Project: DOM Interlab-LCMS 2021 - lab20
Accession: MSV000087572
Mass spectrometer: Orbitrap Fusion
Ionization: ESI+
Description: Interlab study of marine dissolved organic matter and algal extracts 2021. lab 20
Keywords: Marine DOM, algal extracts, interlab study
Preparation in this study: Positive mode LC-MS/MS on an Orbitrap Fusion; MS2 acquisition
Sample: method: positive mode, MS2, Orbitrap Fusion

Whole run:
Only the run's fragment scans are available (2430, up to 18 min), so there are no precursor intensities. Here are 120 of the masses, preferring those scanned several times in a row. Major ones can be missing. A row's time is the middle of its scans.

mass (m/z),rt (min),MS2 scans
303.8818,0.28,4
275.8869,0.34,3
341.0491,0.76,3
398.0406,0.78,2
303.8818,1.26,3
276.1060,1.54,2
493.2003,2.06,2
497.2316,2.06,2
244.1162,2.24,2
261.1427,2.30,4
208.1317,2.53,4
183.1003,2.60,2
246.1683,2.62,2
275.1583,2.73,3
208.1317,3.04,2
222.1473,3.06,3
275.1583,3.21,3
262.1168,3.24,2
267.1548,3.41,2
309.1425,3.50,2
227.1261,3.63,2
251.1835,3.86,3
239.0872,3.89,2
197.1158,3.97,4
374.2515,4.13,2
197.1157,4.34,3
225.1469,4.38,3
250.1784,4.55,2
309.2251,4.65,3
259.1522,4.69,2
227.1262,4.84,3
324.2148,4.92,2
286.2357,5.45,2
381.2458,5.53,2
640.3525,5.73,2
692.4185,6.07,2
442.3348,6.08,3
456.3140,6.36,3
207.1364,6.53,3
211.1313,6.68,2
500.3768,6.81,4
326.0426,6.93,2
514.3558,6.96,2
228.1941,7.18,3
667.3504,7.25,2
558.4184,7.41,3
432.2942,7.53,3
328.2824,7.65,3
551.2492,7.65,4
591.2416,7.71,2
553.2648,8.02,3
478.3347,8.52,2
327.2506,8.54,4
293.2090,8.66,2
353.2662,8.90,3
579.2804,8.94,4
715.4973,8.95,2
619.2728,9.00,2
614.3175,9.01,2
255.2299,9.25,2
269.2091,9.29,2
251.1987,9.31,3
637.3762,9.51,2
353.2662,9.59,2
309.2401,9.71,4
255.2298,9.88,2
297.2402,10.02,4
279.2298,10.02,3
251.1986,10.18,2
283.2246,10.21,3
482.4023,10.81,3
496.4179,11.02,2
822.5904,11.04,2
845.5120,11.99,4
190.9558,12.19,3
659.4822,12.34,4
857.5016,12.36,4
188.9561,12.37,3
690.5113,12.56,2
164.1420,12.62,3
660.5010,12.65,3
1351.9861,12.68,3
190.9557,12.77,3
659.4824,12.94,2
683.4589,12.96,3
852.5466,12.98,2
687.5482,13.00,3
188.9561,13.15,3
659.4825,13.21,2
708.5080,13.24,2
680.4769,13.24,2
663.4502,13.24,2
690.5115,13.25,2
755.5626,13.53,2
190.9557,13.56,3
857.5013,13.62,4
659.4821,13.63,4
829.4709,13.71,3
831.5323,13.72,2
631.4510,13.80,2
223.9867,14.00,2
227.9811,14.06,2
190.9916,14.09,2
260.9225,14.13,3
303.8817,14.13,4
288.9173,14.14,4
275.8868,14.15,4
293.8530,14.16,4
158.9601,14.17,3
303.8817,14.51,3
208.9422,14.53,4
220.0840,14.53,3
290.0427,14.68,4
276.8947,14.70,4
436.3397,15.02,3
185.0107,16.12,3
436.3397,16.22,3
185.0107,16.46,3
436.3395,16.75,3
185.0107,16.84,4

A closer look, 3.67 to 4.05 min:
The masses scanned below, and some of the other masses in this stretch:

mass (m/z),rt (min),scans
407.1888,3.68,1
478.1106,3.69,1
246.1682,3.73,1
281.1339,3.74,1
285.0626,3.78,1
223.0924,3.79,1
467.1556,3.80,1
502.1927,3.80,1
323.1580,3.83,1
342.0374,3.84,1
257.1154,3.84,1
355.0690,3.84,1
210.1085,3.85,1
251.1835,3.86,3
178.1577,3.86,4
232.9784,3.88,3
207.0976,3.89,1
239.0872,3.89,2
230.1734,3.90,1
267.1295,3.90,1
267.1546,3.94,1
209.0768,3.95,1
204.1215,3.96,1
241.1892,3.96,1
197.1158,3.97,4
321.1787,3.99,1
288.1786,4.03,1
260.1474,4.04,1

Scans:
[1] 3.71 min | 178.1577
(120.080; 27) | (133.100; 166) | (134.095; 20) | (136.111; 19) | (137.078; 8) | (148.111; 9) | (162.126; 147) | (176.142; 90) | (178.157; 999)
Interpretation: Ion C12H20N+, likely [M+H]+ of C12H19N; structure open. Confidence 0.98. Class: Benzene and substituted derivatives.
Fragment ions: 120.080 C8H10N+ (loss of C4H10) | 133.100 C10H13+ (loss of C2H7N) | 134.095 C9H12N+ (loss of C3H8) | 136.111 C9H14N+ (loss of C3H6) | 148.111 C10H14N+ (loss of C2H6) | 162.126 C11H16N+ (loss of CH4) | 178.157 C12H20N+ (precursor)
Possible structures for C12H19N [M+H]+ (probability): 2,6-Diisopropylaniline, CC(C)c1cccc(C(C)C)c1N (31%) | something else (69%)

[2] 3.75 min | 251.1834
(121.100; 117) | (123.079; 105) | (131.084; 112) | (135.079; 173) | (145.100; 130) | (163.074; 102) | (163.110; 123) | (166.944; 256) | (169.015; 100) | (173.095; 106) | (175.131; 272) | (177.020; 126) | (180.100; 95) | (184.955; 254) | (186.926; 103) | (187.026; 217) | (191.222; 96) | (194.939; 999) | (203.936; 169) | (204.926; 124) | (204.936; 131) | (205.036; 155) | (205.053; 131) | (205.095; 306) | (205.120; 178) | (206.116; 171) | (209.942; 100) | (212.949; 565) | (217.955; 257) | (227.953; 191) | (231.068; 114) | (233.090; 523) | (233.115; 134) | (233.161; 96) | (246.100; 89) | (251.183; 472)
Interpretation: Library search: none. No formula scored well. Fragments with one fitting formula: 121.100 C9H13+.

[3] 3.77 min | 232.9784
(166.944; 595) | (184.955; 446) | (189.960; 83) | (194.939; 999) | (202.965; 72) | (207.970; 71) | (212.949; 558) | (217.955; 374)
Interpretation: Likely inorganic or metal-containing ion. Confidence 0.80.

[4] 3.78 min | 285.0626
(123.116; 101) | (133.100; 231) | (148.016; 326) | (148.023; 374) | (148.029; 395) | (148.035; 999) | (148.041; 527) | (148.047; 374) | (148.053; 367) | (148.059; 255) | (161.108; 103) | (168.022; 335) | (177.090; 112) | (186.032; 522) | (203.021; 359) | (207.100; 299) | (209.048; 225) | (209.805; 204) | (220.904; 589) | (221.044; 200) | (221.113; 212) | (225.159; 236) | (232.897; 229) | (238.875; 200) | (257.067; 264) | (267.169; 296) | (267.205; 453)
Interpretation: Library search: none. No formula scored well. Neutral losses: CO to 257.067. Fragments with one fitting formula: 133.100 C10H13+.

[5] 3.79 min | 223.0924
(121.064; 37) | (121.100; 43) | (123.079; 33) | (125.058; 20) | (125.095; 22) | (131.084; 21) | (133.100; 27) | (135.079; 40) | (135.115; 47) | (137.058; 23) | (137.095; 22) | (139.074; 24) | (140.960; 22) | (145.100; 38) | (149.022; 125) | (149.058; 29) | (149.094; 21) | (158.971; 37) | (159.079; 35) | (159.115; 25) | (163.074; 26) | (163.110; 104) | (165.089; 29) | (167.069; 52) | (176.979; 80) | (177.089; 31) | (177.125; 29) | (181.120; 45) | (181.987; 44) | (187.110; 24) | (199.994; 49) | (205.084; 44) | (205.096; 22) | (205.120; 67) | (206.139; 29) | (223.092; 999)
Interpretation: Composition C10H16NaO4+; not identified further. Another ion of the same compound would help confirm this.

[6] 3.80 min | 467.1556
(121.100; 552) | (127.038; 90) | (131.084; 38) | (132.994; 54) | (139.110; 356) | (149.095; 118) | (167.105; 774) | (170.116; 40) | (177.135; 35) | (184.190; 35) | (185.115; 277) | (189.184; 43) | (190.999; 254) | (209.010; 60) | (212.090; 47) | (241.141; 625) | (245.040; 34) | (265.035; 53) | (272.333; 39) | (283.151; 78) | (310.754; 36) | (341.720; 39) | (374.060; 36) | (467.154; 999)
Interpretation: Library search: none. Formula candidates: C20H27N4O7S+, score 0.26. Fragments with one fitting formula: 170.116 C9H16NO2+, 167.105 C10H15O2+, 149.095 C10H13O+, 139.110 C9H15O+, 127.038 C6H7O3+, 121.100 C9H13+.

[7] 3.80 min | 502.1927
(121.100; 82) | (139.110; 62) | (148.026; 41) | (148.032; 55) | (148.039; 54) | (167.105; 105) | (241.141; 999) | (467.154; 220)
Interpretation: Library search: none. No formula scored well. Neutral losses: H2O + NH3 to 467.154. Fragments with one fitting formula: 139.110 C9H15O+, 121.100 C9H13+.

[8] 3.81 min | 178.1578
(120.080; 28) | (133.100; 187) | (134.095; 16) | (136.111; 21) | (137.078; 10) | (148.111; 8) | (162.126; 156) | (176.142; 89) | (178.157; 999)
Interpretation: Ion C12H20N+, likely [M+H]+ of C12H19N; structure open. Confidence 0.98.
Fragment ions: 120.080 C8H10N+ (loss of C4H10) | 133.100 C10H13+ (loss of C2H7N) | 134.095 C9H12N+ (loss of C3H8) | 136.111 C9H14N+ (loss of C3H6) | 148.111 C10H14N+ (loss of C2H6) | 162.126 C11H16N+ (loss of CH4) | 178.157 C12H20N+ (precursor)
Possible structures for C12H19N [M+H]+ (probability): 2,6-Diisopropylaniline, CC(C)c1cccc(C(C)C)c1N (31%) | something else (69%)

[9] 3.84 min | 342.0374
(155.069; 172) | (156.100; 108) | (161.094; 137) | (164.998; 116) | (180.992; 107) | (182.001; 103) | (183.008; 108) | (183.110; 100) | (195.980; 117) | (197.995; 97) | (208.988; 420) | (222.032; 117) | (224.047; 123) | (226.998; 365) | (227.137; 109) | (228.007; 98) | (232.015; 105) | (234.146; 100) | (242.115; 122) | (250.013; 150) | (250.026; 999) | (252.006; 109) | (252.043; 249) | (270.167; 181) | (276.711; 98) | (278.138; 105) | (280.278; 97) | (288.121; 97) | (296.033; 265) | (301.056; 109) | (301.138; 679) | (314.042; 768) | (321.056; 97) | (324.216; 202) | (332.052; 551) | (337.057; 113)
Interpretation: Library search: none. No formula scored well. Neutral losses: CO to 314.042, CH2O2 to 296.033, C6H10O4 to 195.980. Fragments with one fitting formula: 155.069 C8H11O3+.

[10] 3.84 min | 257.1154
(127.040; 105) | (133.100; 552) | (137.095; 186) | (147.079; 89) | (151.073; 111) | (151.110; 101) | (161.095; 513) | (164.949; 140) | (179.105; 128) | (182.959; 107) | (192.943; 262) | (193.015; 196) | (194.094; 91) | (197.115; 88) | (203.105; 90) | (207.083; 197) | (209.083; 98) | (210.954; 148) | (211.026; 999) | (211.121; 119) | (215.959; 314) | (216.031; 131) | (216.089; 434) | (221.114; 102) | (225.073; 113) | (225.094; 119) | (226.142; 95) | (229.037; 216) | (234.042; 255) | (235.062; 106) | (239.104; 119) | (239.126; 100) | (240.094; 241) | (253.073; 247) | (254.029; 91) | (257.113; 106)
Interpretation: Tentative composition C16H17O3+. Some main peaks are unassigned, so the spectrum may be mixed.

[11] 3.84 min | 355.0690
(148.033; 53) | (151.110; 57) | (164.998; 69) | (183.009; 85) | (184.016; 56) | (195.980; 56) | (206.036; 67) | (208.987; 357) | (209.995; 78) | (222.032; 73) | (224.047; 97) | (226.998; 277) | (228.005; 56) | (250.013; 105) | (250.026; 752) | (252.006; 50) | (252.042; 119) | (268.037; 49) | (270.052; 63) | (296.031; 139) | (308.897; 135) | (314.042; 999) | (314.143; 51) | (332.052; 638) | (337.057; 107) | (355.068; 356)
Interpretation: Reads as iron adduct ion (FeC14H21NO6+). Confidence 0.56.

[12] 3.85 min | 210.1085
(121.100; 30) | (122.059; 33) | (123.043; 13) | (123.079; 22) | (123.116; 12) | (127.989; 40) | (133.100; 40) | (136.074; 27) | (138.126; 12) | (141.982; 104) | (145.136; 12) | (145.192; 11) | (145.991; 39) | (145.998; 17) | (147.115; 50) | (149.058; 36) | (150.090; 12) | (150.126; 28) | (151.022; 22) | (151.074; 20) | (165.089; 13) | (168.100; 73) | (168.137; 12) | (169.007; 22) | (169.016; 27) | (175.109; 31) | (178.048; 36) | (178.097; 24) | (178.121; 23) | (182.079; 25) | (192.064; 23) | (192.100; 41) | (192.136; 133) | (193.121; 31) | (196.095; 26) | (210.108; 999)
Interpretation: Composition C9H17NNaO3+; not identified further. Another ion of the same compound would help confirm this.

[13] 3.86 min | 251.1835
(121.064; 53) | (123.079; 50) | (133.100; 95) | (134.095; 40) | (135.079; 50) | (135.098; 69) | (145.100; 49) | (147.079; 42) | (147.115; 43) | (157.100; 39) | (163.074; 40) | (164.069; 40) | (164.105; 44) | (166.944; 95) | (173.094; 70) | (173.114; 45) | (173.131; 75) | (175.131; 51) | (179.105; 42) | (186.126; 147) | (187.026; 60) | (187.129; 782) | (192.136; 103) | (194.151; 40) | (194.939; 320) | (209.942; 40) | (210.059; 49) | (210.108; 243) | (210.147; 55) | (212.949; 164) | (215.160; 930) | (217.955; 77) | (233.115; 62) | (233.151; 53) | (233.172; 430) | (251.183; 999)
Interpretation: Tentative composition C12H27O5+. The call may need more than this one scan.

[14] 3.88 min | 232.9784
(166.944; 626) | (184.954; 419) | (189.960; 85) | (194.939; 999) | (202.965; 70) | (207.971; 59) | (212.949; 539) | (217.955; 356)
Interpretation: Likely inorganic or metal-containing ion. Confidence 0.80.

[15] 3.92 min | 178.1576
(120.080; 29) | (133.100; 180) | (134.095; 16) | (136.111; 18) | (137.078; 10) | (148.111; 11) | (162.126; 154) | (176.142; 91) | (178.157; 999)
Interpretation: Ion C12H20N+, likely [M+H]+ of C12H19N; structure open. Confidence 0.98.
Fragment ions: 120.080 C8H10N+ (loss of C4H10) | 133.100 C10H13+ (loss of C2H7N) | 134.095 C9H12N+ (loss of C3H8) | 136.111 C9H14N+ (loss of C3H6) | 148.111 C10H14N+ (loss of C2H6) | 162.126 C11H16N+ (loss of CH4) | 178.157 C12H20N+ (precursor)
Possible structures for C12H19N [M+H]+ (probability): 2,6-Diisopropylaniline, CC(C)c1cccc(C(C)C)c1N (31%) | something else (69%)

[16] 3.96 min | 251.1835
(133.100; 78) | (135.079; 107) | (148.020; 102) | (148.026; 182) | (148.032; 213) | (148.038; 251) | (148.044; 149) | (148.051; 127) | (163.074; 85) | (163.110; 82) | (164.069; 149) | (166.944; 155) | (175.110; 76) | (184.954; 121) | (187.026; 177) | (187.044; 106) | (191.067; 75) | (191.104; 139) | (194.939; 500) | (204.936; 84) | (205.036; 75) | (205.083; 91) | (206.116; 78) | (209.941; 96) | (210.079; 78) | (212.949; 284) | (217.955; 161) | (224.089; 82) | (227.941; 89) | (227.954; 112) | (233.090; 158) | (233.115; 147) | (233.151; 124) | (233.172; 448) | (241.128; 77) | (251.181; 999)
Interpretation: Tentative composition C12H27O5+. The call may need more than this one scan.

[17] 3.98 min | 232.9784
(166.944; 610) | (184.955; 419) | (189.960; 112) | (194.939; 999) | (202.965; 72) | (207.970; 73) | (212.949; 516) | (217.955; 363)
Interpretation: Likely inorganic or metal-containing ion. Confidence 0.80.

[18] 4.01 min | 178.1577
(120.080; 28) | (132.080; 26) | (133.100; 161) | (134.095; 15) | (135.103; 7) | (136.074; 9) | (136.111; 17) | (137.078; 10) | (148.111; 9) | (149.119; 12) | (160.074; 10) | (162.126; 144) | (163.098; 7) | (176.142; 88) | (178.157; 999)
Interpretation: Ion C12H20N+, likely [M+H]+ of C12H19N; structure open. Confidence 0.98.
Fragment ions: 120.080 C8H10N+ (loss of C4H10) | 133.100 C10H13+ (loss of C2H7N) | 134.095 C9H12N+ (loss of C3H8) | 136.111 C9H14N+ (loss of C3H6) | 148.111 C10H14N+ (loss of C2H6) | 162.126 C11H16N+ (loss of CH4) | 178.157 C12H20N+ (precursor)
Possible structures for C12H19N [M+H]+ (probability): 2,6-Diisopropylaniline, CC(C)c1cccc(C(C)C)c1N (31%) | something else (69%)

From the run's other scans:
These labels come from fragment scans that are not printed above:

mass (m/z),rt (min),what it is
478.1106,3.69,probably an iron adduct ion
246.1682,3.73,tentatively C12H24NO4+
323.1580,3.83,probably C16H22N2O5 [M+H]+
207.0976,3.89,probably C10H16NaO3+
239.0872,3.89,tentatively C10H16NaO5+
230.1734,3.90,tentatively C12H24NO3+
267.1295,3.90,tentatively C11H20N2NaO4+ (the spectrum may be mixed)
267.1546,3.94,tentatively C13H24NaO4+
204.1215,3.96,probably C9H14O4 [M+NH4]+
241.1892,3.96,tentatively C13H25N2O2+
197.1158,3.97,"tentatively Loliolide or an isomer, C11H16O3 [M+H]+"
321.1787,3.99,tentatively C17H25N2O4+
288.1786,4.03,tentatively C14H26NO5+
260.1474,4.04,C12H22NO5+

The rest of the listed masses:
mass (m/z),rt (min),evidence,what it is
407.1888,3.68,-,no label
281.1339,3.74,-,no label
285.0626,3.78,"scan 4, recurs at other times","no label (perhaps background, or a peak's tail)"
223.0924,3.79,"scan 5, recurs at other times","probably C10H16NaO4+ (perhaps background, or a peak's tail)"
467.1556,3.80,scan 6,no label
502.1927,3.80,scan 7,no label
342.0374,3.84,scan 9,no label
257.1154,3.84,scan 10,tentatively C16H17O3+ (the spectrum may be mixed)
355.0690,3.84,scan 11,probably an iron adduct ion
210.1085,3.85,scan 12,probably C9H17NNaO3+
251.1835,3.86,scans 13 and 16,tentatively C12H27O5+
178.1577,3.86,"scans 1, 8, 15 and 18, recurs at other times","probably C12H19N [M+H]+ (perhaps background, or a peak's tail)"
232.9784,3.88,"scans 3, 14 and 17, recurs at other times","probably an inorganic or metal-containing ion (perhaps background, or a peak's tail)"
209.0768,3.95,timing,probably [M+Na]+ of the molecule that gives 204.1215 (C9H14O4)

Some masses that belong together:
- At 3.96 min, 2 masses probably come from one molecule, C9H14O4: 204.1215 [M+NH4]+ and 209.0768 [M+Na]+.